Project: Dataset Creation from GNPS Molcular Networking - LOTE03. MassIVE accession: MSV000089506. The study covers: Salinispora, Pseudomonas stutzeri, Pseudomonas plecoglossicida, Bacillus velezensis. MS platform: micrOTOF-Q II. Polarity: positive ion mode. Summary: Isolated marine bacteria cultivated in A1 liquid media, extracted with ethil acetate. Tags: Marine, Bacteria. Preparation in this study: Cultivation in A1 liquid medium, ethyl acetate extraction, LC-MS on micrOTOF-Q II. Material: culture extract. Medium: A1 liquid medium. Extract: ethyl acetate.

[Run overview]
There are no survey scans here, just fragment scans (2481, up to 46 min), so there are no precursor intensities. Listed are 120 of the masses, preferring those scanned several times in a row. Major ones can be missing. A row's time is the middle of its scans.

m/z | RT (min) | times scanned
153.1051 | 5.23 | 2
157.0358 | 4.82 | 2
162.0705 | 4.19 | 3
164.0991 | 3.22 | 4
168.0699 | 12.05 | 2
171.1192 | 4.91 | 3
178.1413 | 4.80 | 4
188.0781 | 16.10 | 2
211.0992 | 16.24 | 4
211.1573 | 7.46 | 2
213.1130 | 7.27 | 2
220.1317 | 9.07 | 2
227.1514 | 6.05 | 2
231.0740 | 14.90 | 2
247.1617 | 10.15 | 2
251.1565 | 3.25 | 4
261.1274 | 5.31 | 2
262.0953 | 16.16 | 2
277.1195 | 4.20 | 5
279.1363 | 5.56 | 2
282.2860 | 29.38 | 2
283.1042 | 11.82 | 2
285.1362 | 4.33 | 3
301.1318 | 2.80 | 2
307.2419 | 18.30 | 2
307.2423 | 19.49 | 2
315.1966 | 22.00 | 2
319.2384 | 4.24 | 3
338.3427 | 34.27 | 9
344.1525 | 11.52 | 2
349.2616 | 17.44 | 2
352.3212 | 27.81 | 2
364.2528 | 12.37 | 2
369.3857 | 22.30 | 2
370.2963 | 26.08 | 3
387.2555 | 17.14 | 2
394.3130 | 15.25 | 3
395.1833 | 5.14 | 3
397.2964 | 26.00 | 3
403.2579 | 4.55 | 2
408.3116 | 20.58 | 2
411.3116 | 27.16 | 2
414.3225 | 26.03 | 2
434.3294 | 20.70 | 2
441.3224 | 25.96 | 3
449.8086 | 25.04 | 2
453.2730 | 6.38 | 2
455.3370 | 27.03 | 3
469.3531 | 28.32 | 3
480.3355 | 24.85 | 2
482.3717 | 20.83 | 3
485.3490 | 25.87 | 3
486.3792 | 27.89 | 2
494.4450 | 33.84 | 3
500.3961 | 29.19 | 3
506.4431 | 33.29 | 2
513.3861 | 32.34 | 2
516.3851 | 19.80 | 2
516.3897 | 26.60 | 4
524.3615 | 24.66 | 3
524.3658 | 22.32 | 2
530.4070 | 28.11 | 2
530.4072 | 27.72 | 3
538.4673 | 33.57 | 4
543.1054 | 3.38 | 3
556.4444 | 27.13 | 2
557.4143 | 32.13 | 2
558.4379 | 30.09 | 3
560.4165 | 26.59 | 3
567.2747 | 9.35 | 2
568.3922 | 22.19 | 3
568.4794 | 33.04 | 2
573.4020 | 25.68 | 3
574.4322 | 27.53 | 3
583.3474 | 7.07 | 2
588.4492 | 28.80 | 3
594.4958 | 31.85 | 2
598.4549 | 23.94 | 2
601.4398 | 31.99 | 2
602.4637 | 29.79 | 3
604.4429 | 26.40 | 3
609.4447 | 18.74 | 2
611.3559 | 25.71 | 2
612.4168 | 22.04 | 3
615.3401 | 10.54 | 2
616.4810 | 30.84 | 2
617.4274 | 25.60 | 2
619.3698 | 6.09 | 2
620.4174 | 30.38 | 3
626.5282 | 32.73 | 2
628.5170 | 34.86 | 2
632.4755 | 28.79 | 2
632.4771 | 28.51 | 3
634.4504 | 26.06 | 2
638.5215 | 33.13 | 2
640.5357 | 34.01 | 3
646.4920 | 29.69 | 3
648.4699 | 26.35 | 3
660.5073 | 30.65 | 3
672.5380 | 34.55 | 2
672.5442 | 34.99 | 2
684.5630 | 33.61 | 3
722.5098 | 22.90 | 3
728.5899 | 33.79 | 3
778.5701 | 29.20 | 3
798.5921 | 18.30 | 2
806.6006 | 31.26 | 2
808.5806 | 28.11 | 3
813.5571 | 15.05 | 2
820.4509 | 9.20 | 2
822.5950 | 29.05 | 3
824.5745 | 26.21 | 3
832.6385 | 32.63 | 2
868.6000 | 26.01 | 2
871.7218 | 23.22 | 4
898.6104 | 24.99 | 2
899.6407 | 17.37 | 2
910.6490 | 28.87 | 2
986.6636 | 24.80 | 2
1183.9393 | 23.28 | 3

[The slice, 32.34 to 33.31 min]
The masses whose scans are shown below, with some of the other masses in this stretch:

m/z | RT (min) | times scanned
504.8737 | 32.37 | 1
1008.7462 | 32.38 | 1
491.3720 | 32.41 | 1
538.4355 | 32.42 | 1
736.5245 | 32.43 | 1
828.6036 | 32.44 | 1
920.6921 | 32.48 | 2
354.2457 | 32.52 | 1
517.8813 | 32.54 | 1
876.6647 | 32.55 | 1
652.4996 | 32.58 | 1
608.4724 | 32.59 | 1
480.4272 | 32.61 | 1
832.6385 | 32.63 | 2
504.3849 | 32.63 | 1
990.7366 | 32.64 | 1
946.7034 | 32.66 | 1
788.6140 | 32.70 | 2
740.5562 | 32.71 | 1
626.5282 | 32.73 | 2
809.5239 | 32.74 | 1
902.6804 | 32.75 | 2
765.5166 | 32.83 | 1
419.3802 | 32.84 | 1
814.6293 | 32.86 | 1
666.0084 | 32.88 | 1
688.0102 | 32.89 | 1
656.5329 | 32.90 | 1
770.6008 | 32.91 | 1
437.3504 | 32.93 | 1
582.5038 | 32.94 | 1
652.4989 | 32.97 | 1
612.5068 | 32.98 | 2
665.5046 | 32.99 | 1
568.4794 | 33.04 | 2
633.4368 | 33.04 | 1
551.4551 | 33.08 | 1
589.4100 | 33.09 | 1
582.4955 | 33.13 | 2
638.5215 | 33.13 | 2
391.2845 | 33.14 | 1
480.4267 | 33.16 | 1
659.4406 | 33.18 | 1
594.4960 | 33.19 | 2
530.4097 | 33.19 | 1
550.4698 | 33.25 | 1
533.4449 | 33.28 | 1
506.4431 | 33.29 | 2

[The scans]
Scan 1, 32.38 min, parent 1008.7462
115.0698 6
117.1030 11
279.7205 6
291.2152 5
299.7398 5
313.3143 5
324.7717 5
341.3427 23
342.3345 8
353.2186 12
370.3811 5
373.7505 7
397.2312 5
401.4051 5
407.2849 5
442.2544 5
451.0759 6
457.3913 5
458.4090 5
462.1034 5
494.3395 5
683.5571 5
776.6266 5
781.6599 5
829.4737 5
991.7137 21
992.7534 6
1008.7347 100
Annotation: Ion formula probably C50H106NO18+. This scan alone may not settle the call.
Peaks:
- 1008.7347 = C50H106NO18+ precursor
- 991.7137 = C50H103O18+ (NH3 lost)
- 781.6599 = C47H89O8+
- 494.3395 = C35H44NO+
- 457.3913 = C27H53O5+
- 353.2186 = C16H33O8+
- 342.3345 = C21H44NO2+
- 341.3427 = C22H45O2+
- 313.3143 = C20H41O2+
- 291.2152 = C15H31O5+

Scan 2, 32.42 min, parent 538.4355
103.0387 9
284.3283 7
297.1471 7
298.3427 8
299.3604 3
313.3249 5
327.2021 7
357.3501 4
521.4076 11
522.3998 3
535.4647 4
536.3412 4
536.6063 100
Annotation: Neutral losses: NH3 to 521.4076. Fragments with one fitting formula: 103.0387 C4H7O3+.

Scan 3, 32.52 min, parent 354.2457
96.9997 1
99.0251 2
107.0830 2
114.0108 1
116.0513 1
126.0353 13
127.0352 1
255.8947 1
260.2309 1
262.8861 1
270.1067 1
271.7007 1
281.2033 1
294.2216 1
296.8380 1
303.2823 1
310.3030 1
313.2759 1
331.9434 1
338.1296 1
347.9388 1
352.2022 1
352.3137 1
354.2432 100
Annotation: Ion formula probably C20H36NO2S+. This scan alone may not settle the call.

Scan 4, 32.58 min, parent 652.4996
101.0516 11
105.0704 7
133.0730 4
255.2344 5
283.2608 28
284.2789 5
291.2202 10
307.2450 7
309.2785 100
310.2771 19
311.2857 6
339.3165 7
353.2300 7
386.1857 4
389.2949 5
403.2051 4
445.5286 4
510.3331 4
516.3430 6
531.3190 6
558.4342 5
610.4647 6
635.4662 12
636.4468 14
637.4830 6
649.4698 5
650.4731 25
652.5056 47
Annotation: Neutral losses: NH3 to 635.4662. Candidate ion formulas, none certain: C41H66NO5+ 0.24.

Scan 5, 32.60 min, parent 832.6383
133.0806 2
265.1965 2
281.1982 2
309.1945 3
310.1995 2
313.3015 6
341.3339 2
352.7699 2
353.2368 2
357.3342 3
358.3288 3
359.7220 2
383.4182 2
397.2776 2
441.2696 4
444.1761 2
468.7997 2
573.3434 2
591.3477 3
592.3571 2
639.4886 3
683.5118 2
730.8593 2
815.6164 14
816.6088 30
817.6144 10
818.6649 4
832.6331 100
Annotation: Ion formula probably C42H90NO14+. This scan alone may not settle the call.
Peaks:
- 832.6331 = C42H90NO14+ precursor
- 816.6088 = C41H86NO14+ (CH4 lost)
- 815.6164 = C42H87O14+ (NH3 lost)
- 592.3571 = C25H54NO14+
- 441.2696 = C20H41O10+
- 358.3288 = C21H44NO3+
- 357.3342 = C22H45O3+
- 310.1995 = C17H28NO4+
- 281.1982 = C13H29O6+
- 265.1965 = C20H25+

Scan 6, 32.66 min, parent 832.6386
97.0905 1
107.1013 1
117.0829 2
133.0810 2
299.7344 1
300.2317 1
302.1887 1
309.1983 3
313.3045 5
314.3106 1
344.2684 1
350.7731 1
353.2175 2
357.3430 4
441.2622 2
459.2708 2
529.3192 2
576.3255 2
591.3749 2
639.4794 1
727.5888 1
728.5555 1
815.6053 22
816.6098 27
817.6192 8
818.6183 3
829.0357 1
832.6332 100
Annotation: Ion formula probably C42H90NO14+.
Peaks:
- 832.6332 = C42H90NO14+ precursor
- 816.6098 = C41H86NO14+ (CH4 lost)
- 815.6053 = C42H87O14+ (NH3 lost)
- 728.5555 = C37H78NO12+ (C5H12O2 lost)
- 353.2175 = C16H33O8+
- 302.1887 = C22H24N+
- 300.2317 = C20H30NO+

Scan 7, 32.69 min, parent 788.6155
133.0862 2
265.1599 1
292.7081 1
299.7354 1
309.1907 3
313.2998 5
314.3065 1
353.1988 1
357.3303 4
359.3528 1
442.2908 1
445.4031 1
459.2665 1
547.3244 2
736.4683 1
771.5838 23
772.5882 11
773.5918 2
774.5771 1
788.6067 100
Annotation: Ion formula probably C40H86NO13+. This scan alone may not settle the call.
Peaks:
- 788.6067 = C40H86NO13+ precursor
- 771.5838 = C40H83O13+ (NH3 lost)
- 314.3065 = C19H40NO2+
- 309.1907 = C14H29O7+
- 133.0862 = C6H13O3+

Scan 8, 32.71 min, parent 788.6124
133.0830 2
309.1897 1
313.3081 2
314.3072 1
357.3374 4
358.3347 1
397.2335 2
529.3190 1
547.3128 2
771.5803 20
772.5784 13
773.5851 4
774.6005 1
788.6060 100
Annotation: Ion formula probably C40H86NO13+.
Peaks:
- 788.6060 = C40H86NO13+ precursor
- 772.5784 = C39H82NO13+ (CH4 lost)
- 771.5803 = C40H83O13+ (NH3 lost)
- 397.2335 = C25H33O4+
- 358.3347 = C21H44NO3+
- 357.3374 = C22H45O3+
- 313.3081 = C20H41O2+
- 309.1897 = C14H29O7+

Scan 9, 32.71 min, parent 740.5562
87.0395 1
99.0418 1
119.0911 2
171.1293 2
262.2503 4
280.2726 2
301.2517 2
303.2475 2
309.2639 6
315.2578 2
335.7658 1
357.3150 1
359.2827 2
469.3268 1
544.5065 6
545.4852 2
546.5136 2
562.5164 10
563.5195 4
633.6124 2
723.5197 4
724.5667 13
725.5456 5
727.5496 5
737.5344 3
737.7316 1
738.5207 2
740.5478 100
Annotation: Candidate ion formulas, none certain: C42H79NO7P+ 0.11.

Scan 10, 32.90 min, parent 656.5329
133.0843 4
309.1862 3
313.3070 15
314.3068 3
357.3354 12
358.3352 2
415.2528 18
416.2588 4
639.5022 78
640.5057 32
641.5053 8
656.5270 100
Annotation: Ion formula probably C34H74NO10+. Likely class: Organooxygen compounds.
Peaks:
- 656.5270 = C34H74NO10+ precursor
- 639.5022 = C34H71O10+ (NH3 lost)
- 415.2528 = C18H39O10+
- 357.3354 = C22H45O3+
- 314.3068 = C19H40NO2+
- 313.3070 = C20H41O2+

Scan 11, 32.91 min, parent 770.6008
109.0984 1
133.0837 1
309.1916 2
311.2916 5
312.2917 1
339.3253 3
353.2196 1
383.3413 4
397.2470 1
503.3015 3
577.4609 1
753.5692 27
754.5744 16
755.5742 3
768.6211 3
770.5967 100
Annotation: Ion formula probably C40H84NO12+.
Peaks:
- 770.5967 = C40H84NO12+ precursor
- 754.5744 = C39H80NO12+ (CH4 lost)
- 753.5692 = C40H81O12+ (NH3 lost)
- 503.3015 = C22H47O12+
- 339.3253 = C22H43O2+
- 312.2917 = C19H38NO2+
- 311.2916 = C20H39O2+
- 309.1916 = C14H29O7+

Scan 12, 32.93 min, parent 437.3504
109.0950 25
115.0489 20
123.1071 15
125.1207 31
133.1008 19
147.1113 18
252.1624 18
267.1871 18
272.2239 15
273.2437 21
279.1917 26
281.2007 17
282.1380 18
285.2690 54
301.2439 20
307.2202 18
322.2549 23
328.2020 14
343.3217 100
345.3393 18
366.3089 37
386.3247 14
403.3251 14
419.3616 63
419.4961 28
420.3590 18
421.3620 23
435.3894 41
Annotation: Fragments with one fitting formula: 147.1113 C6H15N2O2+, 115.0489 C4H7N2O2+.

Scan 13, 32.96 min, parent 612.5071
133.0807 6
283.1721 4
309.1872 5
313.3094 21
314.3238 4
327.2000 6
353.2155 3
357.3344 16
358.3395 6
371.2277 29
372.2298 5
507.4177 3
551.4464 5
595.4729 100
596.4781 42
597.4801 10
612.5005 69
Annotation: Ion formula probably C32H70NO9+. Likely class: Organooxygen compounds.
Peaks:
- 612.5005 = C32H70NO9+ precursor
- 595.4729 = C32H67O9+ (NH3 lost)
- 551.4464 = C30H63O8+ (C2H7NO lost)
- 371.2277 = C16H35O9+
- 327.2000 = C14H31O8+
- 313.3094 = C20H41O2+

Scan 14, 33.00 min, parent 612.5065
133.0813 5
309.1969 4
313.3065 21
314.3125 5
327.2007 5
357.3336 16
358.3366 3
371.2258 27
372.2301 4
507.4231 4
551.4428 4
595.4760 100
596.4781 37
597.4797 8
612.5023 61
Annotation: Ion formula probably C32H70NO9+. Likely class: Organooxygen compounds.
Peaks:
- 612.5023 = C32H70NO9+ precursor
- 595.4760 = C32H67O9+ (NH3 lost)
- 507.4231 = C28H59O7+ (C4H11NO2 lost)
- 371.2258 = C16H35O9+
- 327.2007 = C14H31O8+

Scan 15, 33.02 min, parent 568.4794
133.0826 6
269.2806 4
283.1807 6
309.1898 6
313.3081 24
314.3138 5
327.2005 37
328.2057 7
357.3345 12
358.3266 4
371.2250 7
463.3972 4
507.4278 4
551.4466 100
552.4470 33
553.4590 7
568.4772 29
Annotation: Tentatively CCCCCCCCCCCCCCCCOCCOCCOCCOCCOCCOCCOCCO or a related isomer (C30H62O8, [M+NH4]+). Likely class: Organooxygen compounds.
Peaks:
- 568.4772 = C30H66NO8+ precursor
- 551.4466 = C30H63O8+ (NH3 lost)
- 327.2005 = C14H31O8+
- 309.1898 = C14H29O7+

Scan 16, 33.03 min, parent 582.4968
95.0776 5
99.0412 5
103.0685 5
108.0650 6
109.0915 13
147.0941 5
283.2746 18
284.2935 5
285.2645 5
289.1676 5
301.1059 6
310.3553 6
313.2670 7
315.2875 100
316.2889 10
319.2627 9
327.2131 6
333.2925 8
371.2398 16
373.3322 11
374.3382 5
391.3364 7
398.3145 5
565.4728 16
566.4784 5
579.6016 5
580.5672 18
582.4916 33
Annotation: Neutral losses: NH3 to 565.4728. Fragments with one fitting formula: 108.0650 C3H10NO3+.

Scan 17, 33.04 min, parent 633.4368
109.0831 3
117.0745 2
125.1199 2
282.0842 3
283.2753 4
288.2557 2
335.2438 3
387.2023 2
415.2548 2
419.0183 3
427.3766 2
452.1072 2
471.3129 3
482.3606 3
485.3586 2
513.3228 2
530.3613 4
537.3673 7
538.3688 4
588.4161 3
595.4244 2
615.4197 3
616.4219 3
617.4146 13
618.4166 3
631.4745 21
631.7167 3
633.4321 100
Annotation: Ion formula probably C32H66KO9+. This ion alone may not settle the call.

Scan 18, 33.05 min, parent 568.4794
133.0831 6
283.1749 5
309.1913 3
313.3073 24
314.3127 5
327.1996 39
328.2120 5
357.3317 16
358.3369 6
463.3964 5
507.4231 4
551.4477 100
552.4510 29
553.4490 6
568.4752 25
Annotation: Tentatively CCCCCCCCCCCCCCCCOCCOCCOCCOCCOCCOCCOCCO or a related isomer (C30H62O8, [M+NH4]+). Likely class: Organooxygen compounds.
Peaks:
- 568.4752 = C30H66NO8+ precursor
- 551.4477 = C30H63O8+ (NH3 lost)
- 507.4231 = C28H59O7+ (C2H7NO lost)
- 463.3964 = C26H55O6+ (C4H11NO2 lost)
- 327.1996 = C14H31O8+
- 283.1749 = C12H27O7+

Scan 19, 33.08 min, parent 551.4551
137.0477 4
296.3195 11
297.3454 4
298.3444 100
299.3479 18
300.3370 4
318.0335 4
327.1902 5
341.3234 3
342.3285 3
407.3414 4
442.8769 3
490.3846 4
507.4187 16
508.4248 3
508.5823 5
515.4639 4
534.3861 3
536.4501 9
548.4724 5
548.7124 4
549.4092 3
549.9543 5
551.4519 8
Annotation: Appears at about the same time as scan 15, and together they fit one molecule, C30H62O8, as [M+NH4]+ there and [M+H]+ here. So this ion is probably C30H63O8+.

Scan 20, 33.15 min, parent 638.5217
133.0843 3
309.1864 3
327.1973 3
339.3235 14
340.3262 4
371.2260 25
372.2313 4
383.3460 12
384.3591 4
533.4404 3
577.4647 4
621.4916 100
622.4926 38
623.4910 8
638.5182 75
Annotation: Ion formula C34H72NO9+; adduct and structure open.
Peaks:
- 638.5182 = C34H72NO9+ precursor
- 621.4916 = C34H69O9+ (NH3 lost)
- 577.4647 = C32H65O8+ (C2H7NO lost)
- 371.2260 = C16H35O9+
- 339.3235 = C22H43O2+

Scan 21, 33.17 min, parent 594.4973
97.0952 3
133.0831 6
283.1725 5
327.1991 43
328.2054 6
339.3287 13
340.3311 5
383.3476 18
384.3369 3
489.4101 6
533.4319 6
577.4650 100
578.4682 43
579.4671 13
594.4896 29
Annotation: Ion formula probably C32H68NO8+. This scan alone may not settle the call.
Peaks:
- 594.4896 = C32H68NO8+ precursor
- 577.4650 = C32H65O8+ (NH3 lost)
- 489.4101 = C28H57O6+ (C4H11NO2 lost)
- 327.1991 = C14H31O8+

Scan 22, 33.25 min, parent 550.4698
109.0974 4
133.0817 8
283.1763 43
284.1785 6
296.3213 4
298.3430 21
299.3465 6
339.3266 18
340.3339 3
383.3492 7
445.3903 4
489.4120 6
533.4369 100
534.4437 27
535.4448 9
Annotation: Tentatively CCCCCCCCC=CCCCCCCCCOCCOCCOCCOCCOCCOCCO or a related isomer (C30H60O7, [M+NH4]+).
Peaks:
- 533.4369 = C30H61O7+ (NH3 lost)
- 489.4120 = C28H57O6+ (C2H7NO lost)
- 283.1763 = C12H27O7+

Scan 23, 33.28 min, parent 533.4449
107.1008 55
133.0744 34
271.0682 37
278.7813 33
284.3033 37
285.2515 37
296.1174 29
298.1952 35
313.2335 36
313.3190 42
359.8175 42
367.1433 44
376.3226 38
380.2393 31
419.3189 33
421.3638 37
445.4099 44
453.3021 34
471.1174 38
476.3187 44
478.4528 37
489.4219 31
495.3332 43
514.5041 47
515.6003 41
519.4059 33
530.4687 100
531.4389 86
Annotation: Comes out with scan 22, and together they fit one molecule, C30H60O7, as [M+NH4]+ there and [M+H]+ here. So this ion is probably C30H61O7+.

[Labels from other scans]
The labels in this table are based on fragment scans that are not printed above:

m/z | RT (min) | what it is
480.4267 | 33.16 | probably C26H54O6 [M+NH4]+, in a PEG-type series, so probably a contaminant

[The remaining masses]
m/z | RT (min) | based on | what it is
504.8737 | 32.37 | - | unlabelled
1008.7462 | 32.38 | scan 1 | tentatively C50H106NO18+
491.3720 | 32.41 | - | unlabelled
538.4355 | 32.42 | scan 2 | unlabelled
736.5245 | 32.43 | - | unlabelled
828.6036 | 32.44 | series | likely an ethoxylated polymer, in a series 44.026 Da apart in neutral mass
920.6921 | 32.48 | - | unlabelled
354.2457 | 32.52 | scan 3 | tentatively C20H36NO2S+
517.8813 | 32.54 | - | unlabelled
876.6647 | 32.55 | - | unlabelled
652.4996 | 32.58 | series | likely an ethoxylated polymer, in a series 44.026 Da apart in neutral mass
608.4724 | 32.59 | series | likely an ethoxylated polymer, in a series 44.026 Da apart in neutral mass
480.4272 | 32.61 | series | likely an ethoxylated polymer, in a series 44.026 Da apart in neutral mass
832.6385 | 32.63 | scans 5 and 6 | tentatively C42H90NO14+
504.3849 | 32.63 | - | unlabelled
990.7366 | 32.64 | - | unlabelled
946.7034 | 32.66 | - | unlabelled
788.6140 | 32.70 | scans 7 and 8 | tentatively C40H86NO13+
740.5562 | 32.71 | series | likely an ethoxylated polymer, in a series 44.026 Da apart in neutral mass
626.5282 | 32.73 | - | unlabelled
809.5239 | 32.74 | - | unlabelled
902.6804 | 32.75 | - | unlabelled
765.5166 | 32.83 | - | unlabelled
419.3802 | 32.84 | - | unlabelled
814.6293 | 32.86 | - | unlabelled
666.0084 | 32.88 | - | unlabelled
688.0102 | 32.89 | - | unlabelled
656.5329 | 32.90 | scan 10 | tentatively C34H74NO10+, in a PEG-type series, so probably a contaminant
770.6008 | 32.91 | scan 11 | tentatively C40H84NO12+
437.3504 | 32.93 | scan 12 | unlabelled
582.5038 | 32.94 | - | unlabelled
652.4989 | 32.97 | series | likely an ethoxylated polymer, in a series 44.026 Da apart in neutral mass
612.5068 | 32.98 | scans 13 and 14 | tentatively C32H70NO9+, in a PEG-type series, so probably a contaminant
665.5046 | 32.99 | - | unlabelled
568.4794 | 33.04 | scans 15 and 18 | tentatively CCCCCCCCCCCCCCCCOCCOCCOCCOCCOCCOCCOCCO or an isomer, C30H62O8 [M+NH4]+, usually a lab contaminant
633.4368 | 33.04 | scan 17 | tentatively C32H66KO9+
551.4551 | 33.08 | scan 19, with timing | probably [M+H]+ of the molecule that gives 568.4794 (tentatively CCCCCCCCCCCCCCCCOCCOCCOCCOCCOCCOCCOCCO or an isomer), usually a lab contaminant
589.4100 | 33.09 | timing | probably [M+K]+ of the molecule that gives 568.4794 (tentatively CCCCCCCCCCCCCCCCOCCOCCOCCOCCOCCOCCOCCO or an isomer), usually a lab contaminant
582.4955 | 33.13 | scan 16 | unlabelled
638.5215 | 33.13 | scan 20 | C34H72NO9+
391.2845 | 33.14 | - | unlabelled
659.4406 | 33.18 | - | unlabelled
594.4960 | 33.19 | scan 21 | tentatively C32H68NO8+
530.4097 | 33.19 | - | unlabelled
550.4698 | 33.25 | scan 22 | tentatively CCCCCCCCC=CCCCCCCCCOCCOCCOCCOCCOCCOCCO or an isomer, C30H60O7 [M+NH4]+, usually a lab contaminant
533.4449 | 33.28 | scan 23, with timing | probably [M+H]+ of the molecule that gives 550.4698 (tentatively CCCCCCCCC=CCCCCCCCCOCCOCCOCCOCCOCCOCCO or an isomer), usually a lab contaminant
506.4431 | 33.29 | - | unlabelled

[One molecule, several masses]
- At 33.04 min, 3 masses probably come from one molecule, tentatively CCCCCCCCCCCCCCCCOCCOCCOCCOCCOCCOCCOCCO or an isomer (C30H62O8), usually a lab contaminant: 568.4794 [M+NH4]+, 551.4551 [M+H]+ and 589.4100 [M+K]+.
- At 33.25 min, 2 masses probably come from one molecule, tentatively CCCCCCCCC=CCCCCCCCCOCCOCCOCCOCCOCCOCCO or an isomer (C30H60O7), usually a lab contaminant: 550.4698 [M+NH4]+ and 533.4449 [M+H]+.